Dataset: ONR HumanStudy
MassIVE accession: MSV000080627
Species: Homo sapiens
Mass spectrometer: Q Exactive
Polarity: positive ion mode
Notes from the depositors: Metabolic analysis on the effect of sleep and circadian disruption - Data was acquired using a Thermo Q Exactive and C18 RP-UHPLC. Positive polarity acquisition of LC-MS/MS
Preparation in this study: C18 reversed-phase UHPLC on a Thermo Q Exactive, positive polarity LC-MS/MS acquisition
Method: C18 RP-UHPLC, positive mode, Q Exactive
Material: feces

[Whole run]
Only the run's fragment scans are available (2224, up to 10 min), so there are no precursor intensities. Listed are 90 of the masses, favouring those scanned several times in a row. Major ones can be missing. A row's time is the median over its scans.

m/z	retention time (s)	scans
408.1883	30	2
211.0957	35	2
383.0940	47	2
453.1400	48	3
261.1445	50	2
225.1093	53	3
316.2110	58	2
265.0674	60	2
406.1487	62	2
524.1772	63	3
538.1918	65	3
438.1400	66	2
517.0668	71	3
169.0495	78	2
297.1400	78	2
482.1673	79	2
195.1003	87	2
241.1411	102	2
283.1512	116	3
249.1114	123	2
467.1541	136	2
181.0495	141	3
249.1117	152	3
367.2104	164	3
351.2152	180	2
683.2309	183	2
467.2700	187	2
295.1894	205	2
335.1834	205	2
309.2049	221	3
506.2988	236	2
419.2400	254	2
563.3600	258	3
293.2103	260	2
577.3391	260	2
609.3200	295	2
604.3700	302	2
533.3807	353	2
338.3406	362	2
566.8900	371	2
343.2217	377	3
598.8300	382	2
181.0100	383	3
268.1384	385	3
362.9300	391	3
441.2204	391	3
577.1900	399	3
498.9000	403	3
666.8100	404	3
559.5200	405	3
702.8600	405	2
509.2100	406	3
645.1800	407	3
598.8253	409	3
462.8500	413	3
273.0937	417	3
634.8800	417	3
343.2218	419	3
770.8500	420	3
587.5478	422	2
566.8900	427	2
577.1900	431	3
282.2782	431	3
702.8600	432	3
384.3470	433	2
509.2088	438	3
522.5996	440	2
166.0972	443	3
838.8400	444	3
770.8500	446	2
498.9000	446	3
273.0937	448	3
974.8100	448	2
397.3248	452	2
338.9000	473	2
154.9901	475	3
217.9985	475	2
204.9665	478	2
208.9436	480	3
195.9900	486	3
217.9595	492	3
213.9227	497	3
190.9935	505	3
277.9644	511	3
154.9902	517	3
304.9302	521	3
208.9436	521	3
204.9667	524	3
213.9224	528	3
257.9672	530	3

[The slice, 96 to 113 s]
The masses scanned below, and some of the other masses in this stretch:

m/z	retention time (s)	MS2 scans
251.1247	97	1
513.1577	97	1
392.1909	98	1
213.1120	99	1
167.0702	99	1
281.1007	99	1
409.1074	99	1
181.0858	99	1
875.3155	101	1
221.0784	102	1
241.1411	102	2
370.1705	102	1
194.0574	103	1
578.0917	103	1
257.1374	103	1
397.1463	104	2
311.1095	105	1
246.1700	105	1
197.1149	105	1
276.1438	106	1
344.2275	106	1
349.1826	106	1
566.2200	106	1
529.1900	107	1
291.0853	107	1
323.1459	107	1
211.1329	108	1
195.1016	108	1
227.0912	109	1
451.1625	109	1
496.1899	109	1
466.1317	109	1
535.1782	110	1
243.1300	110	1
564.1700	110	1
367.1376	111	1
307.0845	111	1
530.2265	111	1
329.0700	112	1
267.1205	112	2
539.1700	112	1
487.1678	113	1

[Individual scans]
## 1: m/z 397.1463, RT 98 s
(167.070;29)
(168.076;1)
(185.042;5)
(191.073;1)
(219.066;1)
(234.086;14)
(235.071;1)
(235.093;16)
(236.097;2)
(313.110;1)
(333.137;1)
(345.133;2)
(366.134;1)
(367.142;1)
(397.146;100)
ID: Tentatively Dihydrosyringin, COc1cc(CCCO)cc(OC)c1OC1OC(CO)C(O)C(O)C1O or a related isomer (C17H26O9, [M+Na]+). (p = 0.51).
Annotated peaks: 167.070: C9H11O3+; 185.042: C6H10NaO5+; 234.086: C11H15NaO4+•; 235.093: C11H16NaO4+ (loss of C6H10O5); 397.146: C17H26NaO9+ precursor
Chance of each structure for C17H26O9 [M+Na]+: 0.41 Dihydrosyringin, COc1cc(CCCO)cc(OC)c1OC1OC(CO)C(O)C(O)C1O; 0.59 something else

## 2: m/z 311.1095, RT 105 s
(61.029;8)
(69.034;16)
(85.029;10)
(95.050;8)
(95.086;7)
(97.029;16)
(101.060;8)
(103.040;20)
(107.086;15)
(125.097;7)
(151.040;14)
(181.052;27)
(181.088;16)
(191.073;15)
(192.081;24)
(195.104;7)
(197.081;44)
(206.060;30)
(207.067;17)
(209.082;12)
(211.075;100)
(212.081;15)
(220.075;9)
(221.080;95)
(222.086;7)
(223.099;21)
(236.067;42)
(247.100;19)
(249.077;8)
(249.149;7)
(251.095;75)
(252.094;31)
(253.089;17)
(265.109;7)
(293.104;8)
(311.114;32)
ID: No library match. Formula: undetermined. Small ions: 125.097 C8H13O+, 107.086 C8H11+, 97.029 C5H5O2+, 95.086 C7H11+, 95.050 C6H7O+, 85.029 C4H5O2+, 69.034 C4H5O+, 61.029 C2H5O2+.

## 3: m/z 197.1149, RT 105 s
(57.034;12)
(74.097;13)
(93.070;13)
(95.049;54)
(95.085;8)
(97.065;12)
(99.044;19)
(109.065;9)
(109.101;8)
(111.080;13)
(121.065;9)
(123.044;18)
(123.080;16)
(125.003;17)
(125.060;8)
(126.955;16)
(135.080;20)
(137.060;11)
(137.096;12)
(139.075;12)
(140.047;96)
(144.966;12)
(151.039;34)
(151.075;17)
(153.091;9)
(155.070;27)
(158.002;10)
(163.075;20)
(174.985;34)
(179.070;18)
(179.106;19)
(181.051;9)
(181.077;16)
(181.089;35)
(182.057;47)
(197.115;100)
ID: Ion formula probably C9H18NaO3+. The call may need more than this one scan. Some main peaks are unassigned, so the spectrum may be mixed.

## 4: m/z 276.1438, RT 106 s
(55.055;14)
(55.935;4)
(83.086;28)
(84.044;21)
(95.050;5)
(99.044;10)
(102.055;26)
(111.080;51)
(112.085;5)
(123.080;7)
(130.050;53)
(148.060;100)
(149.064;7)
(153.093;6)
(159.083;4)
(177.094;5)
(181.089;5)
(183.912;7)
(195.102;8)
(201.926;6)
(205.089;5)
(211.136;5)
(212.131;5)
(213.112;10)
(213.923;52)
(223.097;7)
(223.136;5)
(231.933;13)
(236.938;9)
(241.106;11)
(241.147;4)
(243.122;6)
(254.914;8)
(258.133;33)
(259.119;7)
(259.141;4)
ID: Ion C12H22NO6+, likely [M+H]+ of C12H21NO6; structure open. (p = 0.99). Class: Carboxylic acids and derivatives.
Annotated peaks: 55.055: C4H7+; 83.086: C6H11+ (loss of C6H11NO6); 84.044: C4H6NO+ (loss of C8H16O5); 95.050: C6H7O+ (loss of C6H15NO5); 99.044: C5H7O2+ (loss of C7H15NO4); 102.055: C4H8NO2+ (loss of C8H14O4); 111.080: C7H11O+ (loss of C5H11NO5); 123.080: C8H11O+ (loss of C4H11NO5); 130.050: C5H8NO3+ (loss of C7H14O3); 148.060: C5H10NO4+ (loss of C7H12O2); 195.102: C11H15O3+; 213.112: C11H17O4+ (loss of CH5NO2); 223.097: C12H15O4+ (loss of 2 H2O + NH3); 241.106: C12H17O5+ (loss of H2O + NH3); 258.133: C12H20NO5+ (loss of H2O); 259.119: C12H19O6+ (loss of NH3)

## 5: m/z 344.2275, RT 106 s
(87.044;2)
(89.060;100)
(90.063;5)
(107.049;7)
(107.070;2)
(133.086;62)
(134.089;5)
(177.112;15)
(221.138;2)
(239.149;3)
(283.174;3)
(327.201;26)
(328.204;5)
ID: heptaethylene glycol, OCCOCCOCCOCCOCCOCCOCCO; C14H30O8, [M+NH4]+. No standard was run. (p = 0.96). Class: Organooxygen compounds.
Annotated peaks: 89.060: C4H9O2+; 107.049: C7H7O+; 133.086: C6H13O3+; 177.112: C8H17O4+; 327.201: C14H31O8+ (loss of NH3)
Chance of each structure for C14H30O8 [M+NH4]+: 0.96 heptaethylene glycol, OCCOCCOCCOCCOCCOCCOCCO; 0.04 something else

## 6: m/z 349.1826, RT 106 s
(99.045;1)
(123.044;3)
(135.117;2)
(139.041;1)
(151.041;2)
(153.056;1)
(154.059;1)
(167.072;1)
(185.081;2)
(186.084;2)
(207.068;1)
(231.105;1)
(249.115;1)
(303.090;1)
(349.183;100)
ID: Appears at about the same time as scan 5, and together they fit one molecule, C14H30O8, as [M+NH4]+ there and [M+Na]+ here. So this ion is probably C14H30NaO8+.

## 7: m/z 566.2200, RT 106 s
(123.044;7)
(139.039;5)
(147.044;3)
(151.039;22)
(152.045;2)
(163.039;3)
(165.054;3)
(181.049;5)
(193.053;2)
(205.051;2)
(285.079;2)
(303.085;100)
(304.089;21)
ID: Ion formula probably C27H36NO12+. (p = 0.68).
Annotated peaks: 123.044: C7H7O2+; 139.039: C7H7O3+; 151.039: C8H7O3+; 181.049: C9H9O4+; 303.085: C16H15O6+

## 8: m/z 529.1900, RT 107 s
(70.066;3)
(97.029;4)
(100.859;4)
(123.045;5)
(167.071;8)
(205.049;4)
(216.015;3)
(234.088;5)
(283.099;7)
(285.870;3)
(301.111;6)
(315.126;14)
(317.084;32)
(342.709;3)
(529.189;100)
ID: Ion C22H34NaO13+, likely [M+Na]+ of C22H34O13; structure open. A better scan would help confirm this. (p = 0.90).
Annotated peaks: 97.029: C5H5O2+; 123.045: C7H7O2+; 167.071: C9H11O3+; 205.049: C11H9O4+; 234.088: C13H14O4+•; 283.099: C17H15O4+; 301.111: C10H21O10+; 315.126: C11H23O10+; 317.084: C11H18NaO9+; 529.189: C22H34NaO13+ precursor

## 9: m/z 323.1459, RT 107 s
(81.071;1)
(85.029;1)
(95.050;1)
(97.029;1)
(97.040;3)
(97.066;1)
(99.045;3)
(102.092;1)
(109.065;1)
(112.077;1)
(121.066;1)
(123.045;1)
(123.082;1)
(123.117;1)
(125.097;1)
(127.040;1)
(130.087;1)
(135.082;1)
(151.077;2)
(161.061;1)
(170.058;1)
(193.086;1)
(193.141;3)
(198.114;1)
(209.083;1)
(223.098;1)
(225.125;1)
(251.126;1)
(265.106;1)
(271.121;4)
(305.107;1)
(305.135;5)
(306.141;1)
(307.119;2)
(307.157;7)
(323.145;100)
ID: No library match. Formula: undetermined. Mass differences fit H2O to 305.135. Small ions: 130.087 C6H12NO2+, 123.117 C9H15+, 123.045 C7H7O2+, 121.066 C8H9O+, 112.077 C6H10NO+, 102.092 C5H12NO+, 99.045 C5H7O2+, 97.066 C6H9O+, 97.040 C4H5N2O+, 95.050 C6H7O+, 85.029 C4H5O2+, 81.071 C6H9+.

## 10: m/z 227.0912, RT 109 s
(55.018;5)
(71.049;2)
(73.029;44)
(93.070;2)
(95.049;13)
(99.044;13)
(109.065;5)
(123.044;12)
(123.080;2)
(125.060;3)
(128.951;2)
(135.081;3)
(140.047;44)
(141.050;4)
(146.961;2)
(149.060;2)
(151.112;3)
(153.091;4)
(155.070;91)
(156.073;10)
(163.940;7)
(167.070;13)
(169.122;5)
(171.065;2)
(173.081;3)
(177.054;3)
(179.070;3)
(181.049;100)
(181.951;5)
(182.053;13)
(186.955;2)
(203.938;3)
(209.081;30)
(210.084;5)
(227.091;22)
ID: Tentatively COc1cc(C(=O)CCO)cc(OC)c1O or a related isomer (C11H14O5, [M+H]+). (p = 0.50). Class: Organooxygen compounds.
Annotated peaks: 55.018: C3H3O+ (loss of C8H12O4); 73.029: C3H5O2+ (loss of C8H10O3); 95.049: C6H7O+ (loss of C5H8O4); 99.044: C5H7O2+ (loss of C6H8O3); 109.065: C7H9O+ (loss of C4H6O4); 123.044: C7H7O2+ (loss of C4H8O3); 140.047: C7H8O3+•; 153.091: C9H13O2+ (loss of C2H2O3); 155.070: C8H11O3+ (loss of C3H4O2); 167.070: C9H11O3+ (loss of C2H4O2); 181.049: C9H9O4+ (loss of C2H6O); 209.081: C11H13O4+ (loss of H2O); 227.091: C11H15O5+ precursor
Chance of each structure for C11H14O5 [M+H]+: 0.27 COc1cc(C(=O)CCO)cc(OC)c1O; 0.03 COc1cc(C(=O)CCO)cc(CO)c1O; 0.70 something else

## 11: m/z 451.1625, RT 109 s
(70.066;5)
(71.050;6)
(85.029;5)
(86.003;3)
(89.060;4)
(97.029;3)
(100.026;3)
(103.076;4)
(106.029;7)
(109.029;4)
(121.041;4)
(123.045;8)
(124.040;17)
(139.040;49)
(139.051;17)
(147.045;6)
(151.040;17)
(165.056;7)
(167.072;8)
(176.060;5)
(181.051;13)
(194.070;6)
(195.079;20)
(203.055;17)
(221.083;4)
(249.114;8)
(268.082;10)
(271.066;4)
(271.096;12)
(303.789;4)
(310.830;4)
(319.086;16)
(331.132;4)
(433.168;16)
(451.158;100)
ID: Ion formula probably C22H27O10+. A better scan would help confirm this.

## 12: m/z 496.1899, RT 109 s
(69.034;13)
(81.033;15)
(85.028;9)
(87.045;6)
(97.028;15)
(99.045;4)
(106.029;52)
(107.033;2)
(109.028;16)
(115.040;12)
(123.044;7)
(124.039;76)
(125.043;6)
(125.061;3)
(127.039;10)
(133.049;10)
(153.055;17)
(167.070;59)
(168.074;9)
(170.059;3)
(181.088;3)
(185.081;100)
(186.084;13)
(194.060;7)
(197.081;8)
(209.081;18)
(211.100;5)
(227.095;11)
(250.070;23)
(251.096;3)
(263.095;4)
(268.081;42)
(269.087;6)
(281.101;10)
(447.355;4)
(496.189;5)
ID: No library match. Formula: undetermined. Small ions: 87.045 C4H7O2+, 85.028 C4H5O2+.

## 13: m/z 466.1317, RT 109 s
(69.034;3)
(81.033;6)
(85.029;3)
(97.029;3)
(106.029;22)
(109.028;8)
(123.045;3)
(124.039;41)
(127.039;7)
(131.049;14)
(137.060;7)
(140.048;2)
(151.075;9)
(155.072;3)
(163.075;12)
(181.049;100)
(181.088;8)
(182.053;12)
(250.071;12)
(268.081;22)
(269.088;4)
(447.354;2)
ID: Ion C21H24NO11+, likely [M+H]+ of C21H23NO11; structure open. (p = 0.97). Class: Tannins.
Annotated peaks: 81.033: C5H5O+; 106.029: C6H4NO+; 109.028: C6H5O2+; 124.039: C6H6NO2+; 127.039: C6H7O3+; 131.049: C9H7O+; 137.060: C8H9O2+; 151.075: C9H11O2+; 163.075: C10H11O2+; 181.049: C9H9O4+; 250.071: C12H12NO5+; 268.081: C12H14NO6+ (loss of C9H10O5)

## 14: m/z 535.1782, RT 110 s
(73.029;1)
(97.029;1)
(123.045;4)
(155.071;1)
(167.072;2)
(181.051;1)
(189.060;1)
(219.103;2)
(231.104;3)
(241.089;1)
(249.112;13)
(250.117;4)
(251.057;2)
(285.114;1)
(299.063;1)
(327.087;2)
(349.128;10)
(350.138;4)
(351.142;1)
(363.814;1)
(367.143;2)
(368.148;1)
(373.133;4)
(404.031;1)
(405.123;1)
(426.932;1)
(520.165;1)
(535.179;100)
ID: Ion formula probably C24H32NaO12+. This ion alone may not settle the call. (p = 0.64).
Annotated peaks: 73.029: C3H5O2+; 97.029: C5H5O2+; 155.071: C8H11O3+; 167.072: C9H11O3+; 219.103: C13H15O3+; 249.112: C14H17O4+; 251.057: C12H11O6+; 285.114: C17H17O4+; 299.063: C9H15O11+; 349.128: C18H21O7+ (loss of C6H11NaO5); 350.138: C18H22O7+•; 373.133: C13H25O12+ (loss of C11H7Na); 535.179: C24H32NaO12+ precursor

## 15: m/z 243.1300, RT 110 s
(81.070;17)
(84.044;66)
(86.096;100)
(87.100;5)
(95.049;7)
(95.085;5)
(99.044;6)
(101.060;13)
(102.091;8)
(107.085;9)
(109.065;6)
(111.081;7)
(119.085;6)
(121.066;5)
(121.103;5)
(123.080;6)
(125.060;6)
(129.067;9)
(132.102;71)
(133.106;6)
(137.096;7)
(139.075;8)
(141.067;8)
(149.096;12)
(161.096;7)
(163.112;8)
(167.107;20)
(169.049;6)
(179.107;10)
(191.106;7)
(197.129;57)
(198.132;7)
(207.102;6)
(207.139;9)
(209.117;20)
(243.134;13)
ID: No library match. Formula: undetermined. Small ions: 86.096 C5H12N+. Often a marker: 86.096 (leucine or isoleucine immonium); isomers are possible.

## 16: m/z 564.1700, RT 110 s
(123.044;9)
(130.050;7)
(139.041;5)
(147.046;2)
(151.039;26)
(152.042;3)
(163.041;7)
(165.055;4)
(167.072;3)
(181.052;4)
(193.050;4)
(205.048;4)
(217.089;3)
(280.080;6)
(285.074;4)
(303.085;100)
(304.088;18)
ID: Ion formula probably C26H30NO13+. (p = 0.85).
Annotated peaks: 123.044: C7H7O2+; 130.050: C5H8NO3+; 151.039: C8H7O3+; 193.050: C10H9O4+; 280.080: C13H14NO6+; 285.074: C16H13O5+; 303.085: C16H15O6+

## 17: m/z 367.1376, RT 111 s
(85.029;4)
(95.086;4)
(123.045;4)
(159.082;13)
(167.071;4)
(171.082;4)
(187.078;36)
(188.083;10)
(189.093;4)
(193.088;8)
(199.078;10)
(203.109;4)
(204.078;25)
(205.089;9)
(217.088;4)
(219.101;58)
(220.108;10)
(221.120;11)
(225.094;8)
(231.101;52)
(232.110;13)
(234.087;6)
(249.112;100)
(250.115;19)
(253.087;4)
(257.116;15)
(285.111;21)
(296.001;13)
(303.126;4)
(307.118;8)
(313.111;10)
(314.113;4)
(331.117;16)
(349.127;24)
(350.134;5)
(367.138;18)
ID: Ion C18H23O8+, likely [M+H]+ of C18H22O8; structure open. (p = 0.79).
Annotated peaks: 123.045: C7H7O2+; 167.071: C9H11O3+; 204.078: C12H12O3+•; 219.101: C13H15O3+ (loss of C5H8O5); 231.101: C14H15O3+ (loss of C4H8O5); 232.110: C14H16O3+•; 249.112: C14H17O4+ (loss of C4H6O4); 253.087: C16H13O3+; 257.116: C16H17O3+ (loss of C2H6O5); 285.111: C17H17O4+; 307.118: C16H19O6+ (loss of C2H4O2); 331.117: C18H19O6+ (loss of 2 H2O); 349.127: C18H21O7+ (loss of H2O); 367.138: C18H23O8+ precursor

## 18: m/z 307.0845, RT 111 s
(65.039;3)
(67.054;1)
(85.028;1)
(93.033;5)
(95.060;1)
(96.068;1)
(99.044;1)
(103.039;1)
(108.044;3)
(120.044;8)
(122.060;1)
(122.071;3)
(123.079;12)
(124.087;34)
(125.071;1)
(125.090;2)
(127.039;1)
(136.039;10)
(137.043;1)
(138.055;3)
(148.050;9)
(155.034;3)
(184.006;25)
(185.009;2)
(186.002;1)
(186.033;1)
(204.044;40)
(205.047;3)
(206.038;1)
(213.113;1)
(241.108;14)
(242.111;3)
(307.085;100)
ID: Likely Cc1cc(C)nc(NS(=O)(=O)c2ccc(NC=O)cc2)n1 (C13H14N4O3S, [M+H]+). (p = 0.73). Class: Benzene and substituted derivatives.
Annotated peaks: 65.039: C5H5+; 93.033: C6H5O+; 108.044: C6H6NO+ (loss of C7H9N3O2S); 120.044: C7H6NO+ (loss of C6H9N3O2S); 122.071: C6H8N3+ (loss of C7H7NO3S); 123.079: C6H9N3+•; 124.087: C6H10N3+ (loss of C7H5NO3S); 136.039: C7H6NO2+ (loss of C6H9N3OS); 138.055: C7H8NO2+ (loss of C6H7N3OS); 148.050: C7H6N3O+ (loss of C6H9NO2S); 184.006: C7H6NO3S+ (loss of C6H9N3); 204.044: C6H10N3O3S+ (loss of C7H5N); 241.108: C13H13N4O+ (loss of H2O2S); 307.085: C13H15N4O3S+ precursor
Chance of each structure for C13H14N4O3S [M+H]+: 0.73 Cc1cc(C)nc(NS(=O)(=O)c2ccc(NC=O)cc2)n1; 0.27 something else

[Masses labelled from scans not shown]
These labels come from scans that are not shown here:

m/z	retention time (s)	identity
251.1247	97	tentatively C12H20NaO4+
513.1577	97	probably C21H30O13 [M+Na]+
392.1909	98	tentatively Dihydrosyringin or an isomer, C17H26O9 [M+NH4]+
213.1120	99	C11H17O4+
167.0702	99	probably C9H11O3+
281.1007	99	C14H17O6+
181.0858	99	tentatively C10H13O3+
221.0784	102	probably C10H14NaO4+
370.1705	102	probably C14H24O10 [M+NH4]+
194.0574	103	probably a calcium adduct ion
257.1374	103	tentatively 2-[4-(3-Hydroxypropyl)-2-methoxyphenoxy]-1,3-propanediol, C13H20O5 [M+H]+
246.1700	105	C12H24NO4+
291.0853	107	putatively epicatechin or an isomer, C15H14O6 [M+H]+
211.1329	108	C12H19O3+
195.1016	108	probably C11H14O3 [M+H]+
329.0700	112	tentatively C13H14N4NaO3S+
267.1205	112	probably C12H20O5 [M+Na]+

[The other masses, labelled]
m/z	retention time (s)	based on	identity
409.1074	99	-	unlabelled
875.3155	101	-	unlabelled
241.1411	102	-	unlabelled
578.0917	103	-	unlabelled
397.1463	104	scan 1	tentatively Dihydrosyringin or an isomer, C17H26O9 [M+Na]+
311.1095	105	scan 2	unlabelled
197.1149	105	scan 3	tentatively C9H18NaO3+ (the spectrum may be mixed)
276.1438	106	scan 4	probably C12H21NO6 [M+H]+
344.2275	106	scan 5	heptaethylene glycol, C14H30O8 [M+NH4]+, usually a lab contaminant
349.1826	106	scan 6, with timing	probably [M+Na]+ of the molecule that gives 344.2275 (heptaethylene glycol), usually a lab contaminant
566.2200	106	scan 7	tentatively C27H36NO12+
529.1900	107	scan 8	probably C22H34O13 [M+Na]+
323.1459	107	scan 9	unlabelled
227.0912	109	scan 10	tentatively COc1cc(C(=O)CCO)cc(OC)c1O or an isomer, C11H14O5 [M+H]+
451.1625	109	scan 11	tentatively C22H27O10+
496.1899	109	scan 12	unlabelled
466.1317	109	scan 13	probably C21H23NO11 [M+H]+
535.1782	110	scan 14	tentatively C24H32NaO12+
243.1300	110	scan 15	unlabelled
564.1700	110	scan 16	tentatively C26H30NO13+
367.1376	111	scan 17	probably C18H22O8 [M+H]+
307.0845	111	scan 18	likely Cc1cc(C)nc(NS(=O)(=O)c2ccc(NC=O)cc2)n1, C13H14N4O3S [M+H]+
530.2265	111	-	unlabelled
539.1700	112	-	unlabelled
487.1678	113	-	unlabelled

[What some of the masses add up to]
- At 106 s, 2 masses probably come from one molecule, heptaethylene glycol (C14H30O8), usually a lab contaminant: 344.2275 [M+NH4]+ and 349.1826 [M+Na]+.